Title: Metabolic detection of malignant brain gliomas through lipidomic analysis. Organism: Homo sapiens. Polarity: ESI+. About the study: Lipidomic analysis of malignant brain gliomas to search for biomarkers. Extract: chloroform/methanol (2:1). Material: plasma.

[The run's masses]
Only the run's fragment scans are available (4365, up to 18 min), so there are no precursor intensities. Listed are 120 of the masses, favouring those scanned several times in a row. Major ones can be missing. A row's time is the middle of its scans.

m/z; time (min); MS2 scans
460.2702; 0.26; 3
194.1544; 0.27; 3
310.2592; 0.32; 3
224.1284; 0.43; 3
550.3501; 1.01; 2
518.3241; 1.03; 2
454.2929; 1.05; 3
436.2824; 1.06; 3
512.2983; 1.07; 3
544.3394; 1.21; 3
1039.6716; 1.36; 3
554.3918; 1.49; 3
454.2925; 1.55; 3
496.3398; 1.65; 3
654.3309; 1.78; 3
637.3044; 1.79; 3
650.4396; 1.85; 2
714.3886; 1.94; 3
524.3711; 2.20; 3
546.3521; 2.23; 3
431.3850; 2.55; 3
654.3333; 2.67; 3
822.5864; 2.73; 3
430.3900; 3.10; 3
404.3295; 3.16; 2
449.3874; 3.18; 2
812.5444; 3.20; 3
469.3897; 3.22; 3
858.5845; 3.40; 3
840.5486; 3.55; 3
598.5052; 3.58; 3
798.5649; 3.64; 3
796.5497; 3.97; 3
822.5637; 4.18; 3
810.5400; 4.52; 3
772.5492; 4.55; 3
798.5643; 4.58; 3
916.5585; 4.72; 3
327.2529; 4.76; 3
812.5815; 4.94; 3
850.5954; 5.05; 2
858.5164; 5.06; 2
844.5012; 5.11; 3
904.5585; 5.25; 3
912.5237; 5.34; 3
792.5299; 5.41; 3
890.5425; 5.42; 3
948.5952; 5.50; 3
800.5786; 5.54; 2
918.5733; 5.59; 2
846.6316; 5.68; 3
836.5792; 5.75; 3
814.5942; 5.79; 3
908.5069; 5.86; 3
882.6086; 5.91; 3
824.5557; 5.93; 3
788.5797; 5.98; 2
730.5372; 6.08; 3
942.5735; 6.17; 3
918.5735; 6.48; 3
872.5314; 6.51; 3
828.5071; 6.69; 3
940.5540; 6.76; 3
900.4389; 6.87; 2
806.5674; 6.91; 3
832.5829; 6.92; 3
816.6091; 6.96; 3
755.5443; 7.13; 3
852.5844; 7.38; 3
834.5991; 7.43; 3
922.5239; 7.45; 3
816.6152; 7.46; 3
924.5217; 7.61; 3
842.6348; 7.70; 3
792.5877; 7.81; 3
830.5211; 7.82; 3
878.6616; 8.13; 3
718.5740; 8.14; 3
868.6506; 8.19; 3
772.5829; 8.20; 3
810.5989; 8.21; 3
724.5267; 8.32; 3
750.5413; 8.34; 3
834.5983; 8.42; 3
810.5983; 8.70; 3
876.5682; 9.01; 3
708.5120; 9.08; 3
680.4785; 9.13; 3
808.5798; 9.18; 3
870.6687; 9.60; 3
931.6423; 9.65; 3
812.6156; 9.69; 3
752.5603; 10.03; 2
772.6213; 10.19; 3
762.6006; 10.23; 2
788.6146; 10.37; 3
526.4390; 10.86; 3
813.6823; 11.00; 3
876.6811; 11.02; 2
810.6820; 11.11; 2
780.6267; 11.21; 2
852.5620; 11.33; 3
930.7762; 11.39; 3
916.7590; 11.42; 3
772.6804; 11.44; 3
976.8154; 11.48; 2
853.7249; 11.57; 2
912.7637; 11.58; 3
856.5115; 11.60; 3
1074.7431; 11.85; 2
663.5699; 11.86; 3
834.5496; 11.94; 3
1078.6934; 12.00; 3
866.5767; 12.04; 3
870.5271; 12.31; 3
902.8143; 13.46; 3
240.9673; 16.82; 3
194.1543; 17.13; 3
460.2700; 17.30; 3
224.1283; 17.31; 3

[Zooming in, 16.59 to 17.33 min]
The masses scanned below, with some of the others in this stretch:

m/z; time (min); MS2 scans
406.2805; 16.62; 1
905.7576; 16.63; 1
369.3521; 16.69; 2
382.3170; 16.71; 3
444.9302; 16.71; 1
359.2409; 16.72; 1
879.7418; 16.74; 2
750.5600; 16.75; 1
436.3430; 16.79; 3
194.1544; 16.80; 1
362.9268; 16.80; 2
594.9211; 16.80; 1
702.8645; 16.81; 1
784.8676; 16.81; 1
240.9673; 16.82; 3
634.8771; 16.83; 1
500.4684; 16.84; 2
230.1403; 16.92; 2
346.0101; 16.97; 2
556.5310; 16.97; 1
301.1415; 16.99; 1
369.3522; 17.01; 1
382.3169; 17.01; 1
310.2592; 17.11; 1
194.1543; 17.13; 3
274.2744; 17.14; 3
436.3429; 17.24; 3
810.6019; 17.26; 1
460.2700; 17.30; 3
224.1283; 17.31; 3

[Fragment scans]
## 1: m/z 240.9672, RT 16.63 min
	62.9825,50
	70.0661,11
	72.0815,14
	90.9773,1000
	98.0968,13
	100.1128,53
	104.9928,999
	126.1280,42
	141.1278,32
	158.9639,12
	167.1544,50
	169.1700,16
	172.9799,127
Likely salt cluster ion: C4H5O6Na4+.

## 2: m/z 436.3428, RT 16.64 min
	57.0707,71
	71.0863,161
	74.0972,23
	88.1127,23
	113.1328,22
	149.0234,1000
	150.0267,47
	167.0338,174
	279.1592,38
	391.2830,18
C26H46NO4+; most likely C26H42O4 as [M+NH4]+. No structure assigned.
Annotated peaks: m/z 167.0338 C8H7O4+ | m/z 149.0234 C8H5O3+ | m/z 71.0863 C5H11+ | m/z 57.0707 C4H9+
Possible structures for C26H42O4 [M+NH4]+ (probability): Dinonyl phthalate, CCCCCCCCCOC(=O)c1ccccc1C(=O)OCCCCCCCCC (11%) | Octyl decyl phthalate, CCCCCCCCCCOC(=O)c1ccccc1C(=O)OCCCCCCCC (5%) | 1-O-heptyl 2-O-undecyl benzene-1,2-dicarboxylate, CCCCCCCCCCCOC(=O)c1ccccc1C(=O)OCCCCCCC (4%) | bis(2-ethylheptyl) benzene-1,2-dicarboxylate, CCCCCC(CC)COC(=O)c1ccccc1C(=O)OCC(CC)CCCCC (3%) | other (77%)

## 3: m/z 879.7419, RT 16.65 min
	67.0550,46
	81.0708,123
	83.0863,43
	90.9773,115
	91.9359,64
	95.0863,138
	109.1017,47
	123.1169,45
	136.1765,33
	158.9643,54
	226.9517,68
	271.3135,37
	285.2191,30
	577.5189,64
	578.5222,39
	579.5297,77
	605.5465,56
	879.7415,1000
Best ion formula, uncertain: C57H99O6+.

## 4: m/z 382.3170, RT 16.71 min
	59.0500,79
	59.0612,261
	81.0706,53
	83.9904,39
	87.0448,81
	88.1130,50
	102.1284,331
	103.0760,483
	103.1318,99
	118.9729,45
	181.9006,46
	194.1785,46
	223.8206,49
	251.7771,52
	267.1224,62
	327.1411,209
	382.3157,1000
By mass alone: 102.1284 C6H16N+, 88.1130 C5H14N+, 87.0448 C4H7O2+, 81.0706 C6H9+, 59.0612 C2H7N2+, 59.0500 C3H7O+. Formula candidates: C20H40N5O2+ 0.17. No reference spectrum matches.

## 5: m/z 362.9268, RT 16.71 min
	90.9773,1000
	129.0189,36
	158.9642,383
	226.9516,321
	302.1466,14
Likely salt cluster ion.

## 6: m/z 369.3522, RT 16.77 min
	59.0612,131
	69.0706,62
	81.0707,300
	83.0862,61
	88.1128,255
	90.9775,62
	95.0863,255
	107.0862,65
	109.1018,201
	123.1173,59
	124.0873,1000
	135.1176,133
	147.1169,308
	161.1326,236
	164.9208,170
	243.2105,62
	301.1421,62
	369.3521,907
Composition C27H45+; not identified further.

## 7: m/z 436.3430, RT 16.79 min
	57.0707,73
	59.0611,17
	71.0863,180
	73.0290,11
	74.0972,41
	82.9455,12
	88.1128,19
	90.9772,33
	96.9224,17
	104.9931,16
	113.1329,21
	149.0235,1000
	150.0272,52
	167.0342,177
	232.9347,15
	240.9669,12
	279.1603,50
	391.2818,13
C26H46NO4+; most likely C26H42O4 as [M+NH4]+. No structure assigned. Class: Benzene and substituted derivatives.
Annotated peaks: m/z 279.1603 C16H23O4+ | m/z 167.0342 C8H7O4+ | m/z 149.0235 C8H5O3+ | m/z 71.0863 C5H11+ | m/z 57.0707 C4H9+
Possible structures for C26H42O4 [M+NH4]+ (probability): Dinonyl phthalate, CCCCCCCCCOC(=O)c1ccccc1C(=O)OCCCCCCCCC (11%) | Octyl decyl phthalate, CCCCCCCCCCOC(=O)c1ccccc1C(=O)OCCCCCCCC (5%) | 1-O-heptyl 2-O-undecyl benzene-1,2-dicarboxylate, CCCCCCCCCCCOC(=O)c1ccccc1C(=O)OCCCCCCC (4%) | bis(2-ethylheptyl) benzene-1,2-dicarboxylate, CCCCCC(CC)COC(=O)c1ccccc1C(=O)OCC(CC)CCCCC (3%) | other (77%)

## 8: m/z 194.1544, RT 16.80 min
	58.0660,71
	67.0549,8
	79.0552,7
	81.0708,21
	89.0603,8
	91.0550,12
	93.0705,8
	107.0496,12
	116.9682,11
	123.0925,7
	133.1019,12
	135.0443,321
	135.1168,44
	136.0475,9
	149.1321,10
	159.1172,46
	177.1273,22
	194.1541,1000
C12H20NO+; most likely C12H19NO as [M+H]+. No structure assigned.

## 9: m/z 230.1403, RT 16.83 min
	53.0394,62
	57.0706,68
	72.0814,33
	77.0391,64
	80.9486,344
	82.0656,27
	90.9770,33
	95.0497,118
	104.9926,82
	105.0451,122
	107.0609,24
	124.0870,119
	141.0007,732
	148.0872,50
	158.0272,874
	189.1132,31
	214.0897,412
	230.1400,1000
Best ion formula, uncertain: C12H16N5+. The call may need more than this one scan. Much of the strong signal is not assigned to this ion.

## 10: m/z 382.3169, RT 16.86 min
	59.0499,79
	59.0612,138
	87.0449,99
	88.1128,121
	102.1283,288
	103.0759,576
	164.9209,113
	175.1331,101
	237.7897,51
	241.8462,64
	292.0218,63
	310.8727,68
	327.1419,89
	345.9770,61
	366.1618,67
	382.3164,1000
By mass alone: 102.1283 C6H16N+, 88.1128 C5H14N+, 87.0449 C4H7O2+, 59.0612 C2H7N2+, 59.0499 C3H7O+. Formula candidates: C20H40N5O2+ 0.22. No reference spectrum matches.

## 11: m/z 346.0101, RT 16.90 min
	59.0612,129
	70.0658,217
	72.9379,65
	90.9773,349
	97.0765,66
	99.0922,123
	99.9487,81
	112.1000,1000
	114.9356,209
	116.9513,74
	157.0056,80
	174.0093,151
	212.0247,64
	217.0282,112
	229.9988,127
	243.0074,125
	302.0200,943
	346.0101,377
Likely iron adduct ion: FeC10H14N2O8+.

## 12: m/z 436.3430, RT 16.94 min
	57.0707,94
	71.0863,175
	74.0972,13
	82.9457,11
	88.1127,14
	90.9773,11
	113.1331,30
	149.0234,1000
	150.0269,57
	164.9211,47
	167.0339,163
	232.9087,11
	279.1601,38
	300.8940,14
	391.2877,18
C26H46NO4+; most likely C26H42O4 as [M+NH4]+. No structure assigned. Class: Benzene and substituted derivatives.
Annotated peaks: m/z 167.0339 C8H7O4+ | m/z 149.0234 C8H5O3+ | m/z 71.0863 C5H11+ | m/z 57.0707 C4H9+
Possible structures for C26H42O4 [M+NH4]+ (probability): Dinonyl phthalate, CCCCCCCCCOC(=O)c1ccccc1C(=O)OCCCCCCCCC (11%) | Octyl decyl phthalate, CCCCCCCCCCOC(=O)c1ccccc1C(=O)OCCCCCCCC (5%) | 1-O-heptyl 2-O-undecyl benzene-1,2-dicarboxylate, CCCCCCCCCCCOC(=O)c1ccccc1C(=O)OCCCCCCC (4%) | bis(2-ethylheptyl) benzene-1,2-dicarboxylate, CCCCCC(CC)COC(=O)c1ccccc1C(=O)OCC(CC)CCCCC (3%) | other (77%)

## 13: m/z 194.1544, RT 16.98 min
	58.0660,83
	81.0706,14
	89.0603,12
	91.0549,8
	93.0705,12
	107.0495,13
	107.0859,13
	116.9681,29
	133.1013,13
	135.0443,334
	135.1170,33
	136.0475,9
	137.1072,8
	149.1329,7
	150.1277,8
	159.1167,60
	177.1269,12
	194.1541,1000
C12H20NO+; most likely C12H19NO as [M+H]+. No structure assigned.

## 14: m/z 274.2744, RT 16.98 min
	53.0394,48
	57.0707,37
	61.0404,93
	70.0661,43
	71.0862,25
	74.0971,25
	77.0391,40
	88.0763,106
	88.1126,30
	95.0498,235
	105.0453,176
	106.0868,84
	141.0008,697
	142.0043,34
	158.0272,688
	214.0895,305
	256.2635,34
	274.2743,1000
Composition C16H36NO2+; not identified further. Much of the strong signal is not assigned to this ion.

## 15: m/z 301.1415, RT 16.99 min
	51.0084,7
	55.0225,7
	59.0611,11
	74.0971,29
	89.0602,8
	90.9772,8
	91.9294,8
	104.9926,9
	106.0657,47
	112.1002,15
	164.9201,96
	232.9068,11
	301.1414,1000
By mass alone: 106.0657 C7H8N+, 89.0602 C4H9O2+, 74.0971 C4H12N+, 59.0611 C2H7N2+. Formula: undetermined. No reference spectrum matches.

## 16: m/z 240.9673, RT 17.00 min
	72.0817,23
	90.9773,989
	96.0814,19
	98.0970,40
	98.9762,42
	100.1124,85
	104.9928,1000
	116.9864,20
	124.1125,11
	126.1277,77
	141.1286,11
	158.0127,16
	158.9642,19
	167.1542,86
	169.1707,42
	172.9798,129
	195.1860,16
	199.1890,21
Likely salt cluster ion: C4H5O6Na4+.

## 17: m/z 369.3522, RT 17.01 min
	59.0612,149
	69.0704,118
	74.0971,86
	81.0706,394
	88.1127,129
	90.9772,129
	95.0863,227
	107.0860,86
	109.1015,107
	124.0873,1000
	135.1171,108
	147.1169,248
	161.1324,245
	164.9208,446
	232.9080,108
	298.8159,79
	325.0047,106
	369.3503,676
Composition C27H45+; not identified further. This scan alone may not settle the call.

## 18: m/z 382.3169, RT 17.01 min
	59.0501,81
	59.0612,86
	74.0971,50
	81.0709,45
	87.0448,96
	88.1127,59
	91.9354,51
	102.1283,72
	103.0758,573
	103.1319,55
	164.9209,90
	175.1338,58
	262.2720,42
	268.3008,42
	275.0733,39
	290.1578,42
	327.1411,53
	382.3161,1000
By mass alone: 102.1283 C6H16N+, 88.1127 C5H14N+, 87.0448 C4H7O2+, 81.0709 C6H9+, 74.0971 C4H12N+, 59.0612 C2H7N2+, 59.0501 C3H7O+. Formula candidates: C20H40N5O2+ 0.20. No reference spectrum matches.

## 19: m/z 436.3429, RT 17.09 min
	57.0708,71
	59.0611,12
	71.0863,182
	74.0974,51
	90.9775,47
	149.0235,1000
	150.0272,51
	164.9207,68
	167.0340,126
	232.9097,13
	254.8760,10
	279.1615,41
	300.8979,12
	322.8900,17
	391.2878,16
C26H46NO4+; most likely C26H42O4 as [M+NH4]+. No structure assigned.
Annotated peaks: m/z 279.1615 C16H23O4+ | m/z 167.0340 C8H7O4+ | m/z 149.0235 C8H5O3+ | m/z 71.0863 C5H11+ | m/z 57.0708 C4H9+
Possible structures for C26H42O4 [M+NH4]+ (probability): Dinonyl phthalate, CCCCCCCCCOC(=O)c1ccccc1C(=O)OCCCCCCCCC (11%) | Octyl decyl phthalate, CCCCCCCCCCOC(=O)c1ccccc1C(=O)OCCCCCCCC (5%) | 1-O-heptyl 2-O-undecyl benzene-1,2-dicarboxylate, CCCCCCCCCCCOC(=O)c1ccccc1C(=O)OCCCCCCC (4%) | bis(2-ethylheptyl) benzene-1,2-dicarboxylate, CCCCCC(CC)COC(=O)c1ccccc1C(=O)OCC(CC)CCCCC (3%) | other (77%)

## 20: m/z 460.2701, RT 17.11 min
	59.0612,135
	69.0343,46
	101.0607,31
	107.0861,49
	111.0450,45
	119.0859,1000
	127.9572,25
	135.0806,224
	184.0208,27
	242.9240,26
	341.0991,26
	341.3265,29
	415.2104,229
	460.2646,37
By mass alone: 119.0859 C9H11+, 59.0612 C2H7N2+. Formula: undetermined. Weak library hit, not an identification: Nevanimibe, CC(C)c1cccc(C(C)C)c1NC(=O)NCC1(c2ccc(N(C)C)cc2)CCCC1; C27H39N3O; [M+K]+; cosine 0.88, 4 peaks.

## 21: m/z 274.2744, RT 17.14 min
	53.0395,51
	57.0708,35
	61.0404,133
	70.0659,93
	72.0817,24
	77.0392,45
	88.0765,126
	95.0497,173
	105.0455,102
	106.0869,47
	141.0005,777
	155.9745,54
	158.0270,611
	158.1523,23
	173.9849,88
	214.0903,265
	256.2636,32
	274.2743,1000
Composition C16H36NO2+; not identified further. Much of the strong signal is not assigned to this ion.

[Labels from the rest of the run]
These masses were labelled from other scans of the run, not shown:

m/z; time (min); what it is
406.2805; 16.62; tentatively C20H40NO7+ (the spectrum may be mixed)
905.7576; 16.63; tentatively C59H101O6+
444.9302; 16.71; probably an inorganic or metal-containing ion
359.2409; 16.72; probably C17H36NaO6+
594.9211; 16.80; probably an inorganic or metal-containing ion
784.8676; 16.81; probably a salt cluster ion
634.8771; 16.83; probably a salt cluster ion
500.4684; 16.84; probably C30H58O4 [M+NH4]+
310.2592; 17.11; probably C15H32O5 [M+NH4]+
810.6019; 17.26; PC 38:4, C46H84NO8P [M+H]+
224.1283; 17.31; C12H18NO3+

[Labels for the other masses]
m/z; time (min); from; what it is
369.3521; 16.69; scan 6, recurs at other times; probably C27H45+ (perhaps background, or a peak's tail)
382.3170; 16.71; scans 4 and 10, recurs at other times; unlabelled (perhaps background, or a peak's tail)
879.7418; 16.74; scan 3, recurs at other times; tentatively C57H99O6+ (perhaps background, or a peak's tail)
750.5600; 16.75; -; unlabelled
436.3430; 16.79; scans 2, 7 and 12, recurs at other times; probably C26H42O4 [M+NH4]+ (perhaps background, or a peak's tail)
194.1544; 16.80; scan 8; probably C12H19NO [M+H]+
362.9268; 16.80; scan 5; probably a salt cluster ion
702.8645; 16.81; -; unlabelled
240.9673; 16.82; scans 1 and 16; probably a salt cluster ion
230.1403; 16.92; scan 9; tentatively C12H16N5+ (the spectrum may be mixed)
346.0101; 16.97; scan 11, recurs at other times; probably an iron adduct ion (perhaps background, or a peak's tail)
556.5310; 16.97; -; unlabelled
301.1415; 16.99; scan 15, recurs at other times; unlabelled (perhaps background, or a peak's tail)
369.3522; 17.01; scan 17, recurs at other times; probably C27H45+ (perhaps background, or a peak's tail)
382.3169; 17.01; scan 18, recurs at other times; unlabelled (perhaps background, or a peak's tail)
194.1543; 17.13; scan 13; probably C12H19NO [M+H]+
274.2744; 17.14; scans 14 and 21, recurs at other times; probably C16H36NO2+ (the spectrum may be mixed) (perhaps background, or a peak's tail)
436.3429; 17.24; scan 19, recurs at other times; probably C26H42O4 [M+NH4]+ (perhaps background, or a peak's tail)
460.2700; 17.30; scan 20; unlabelled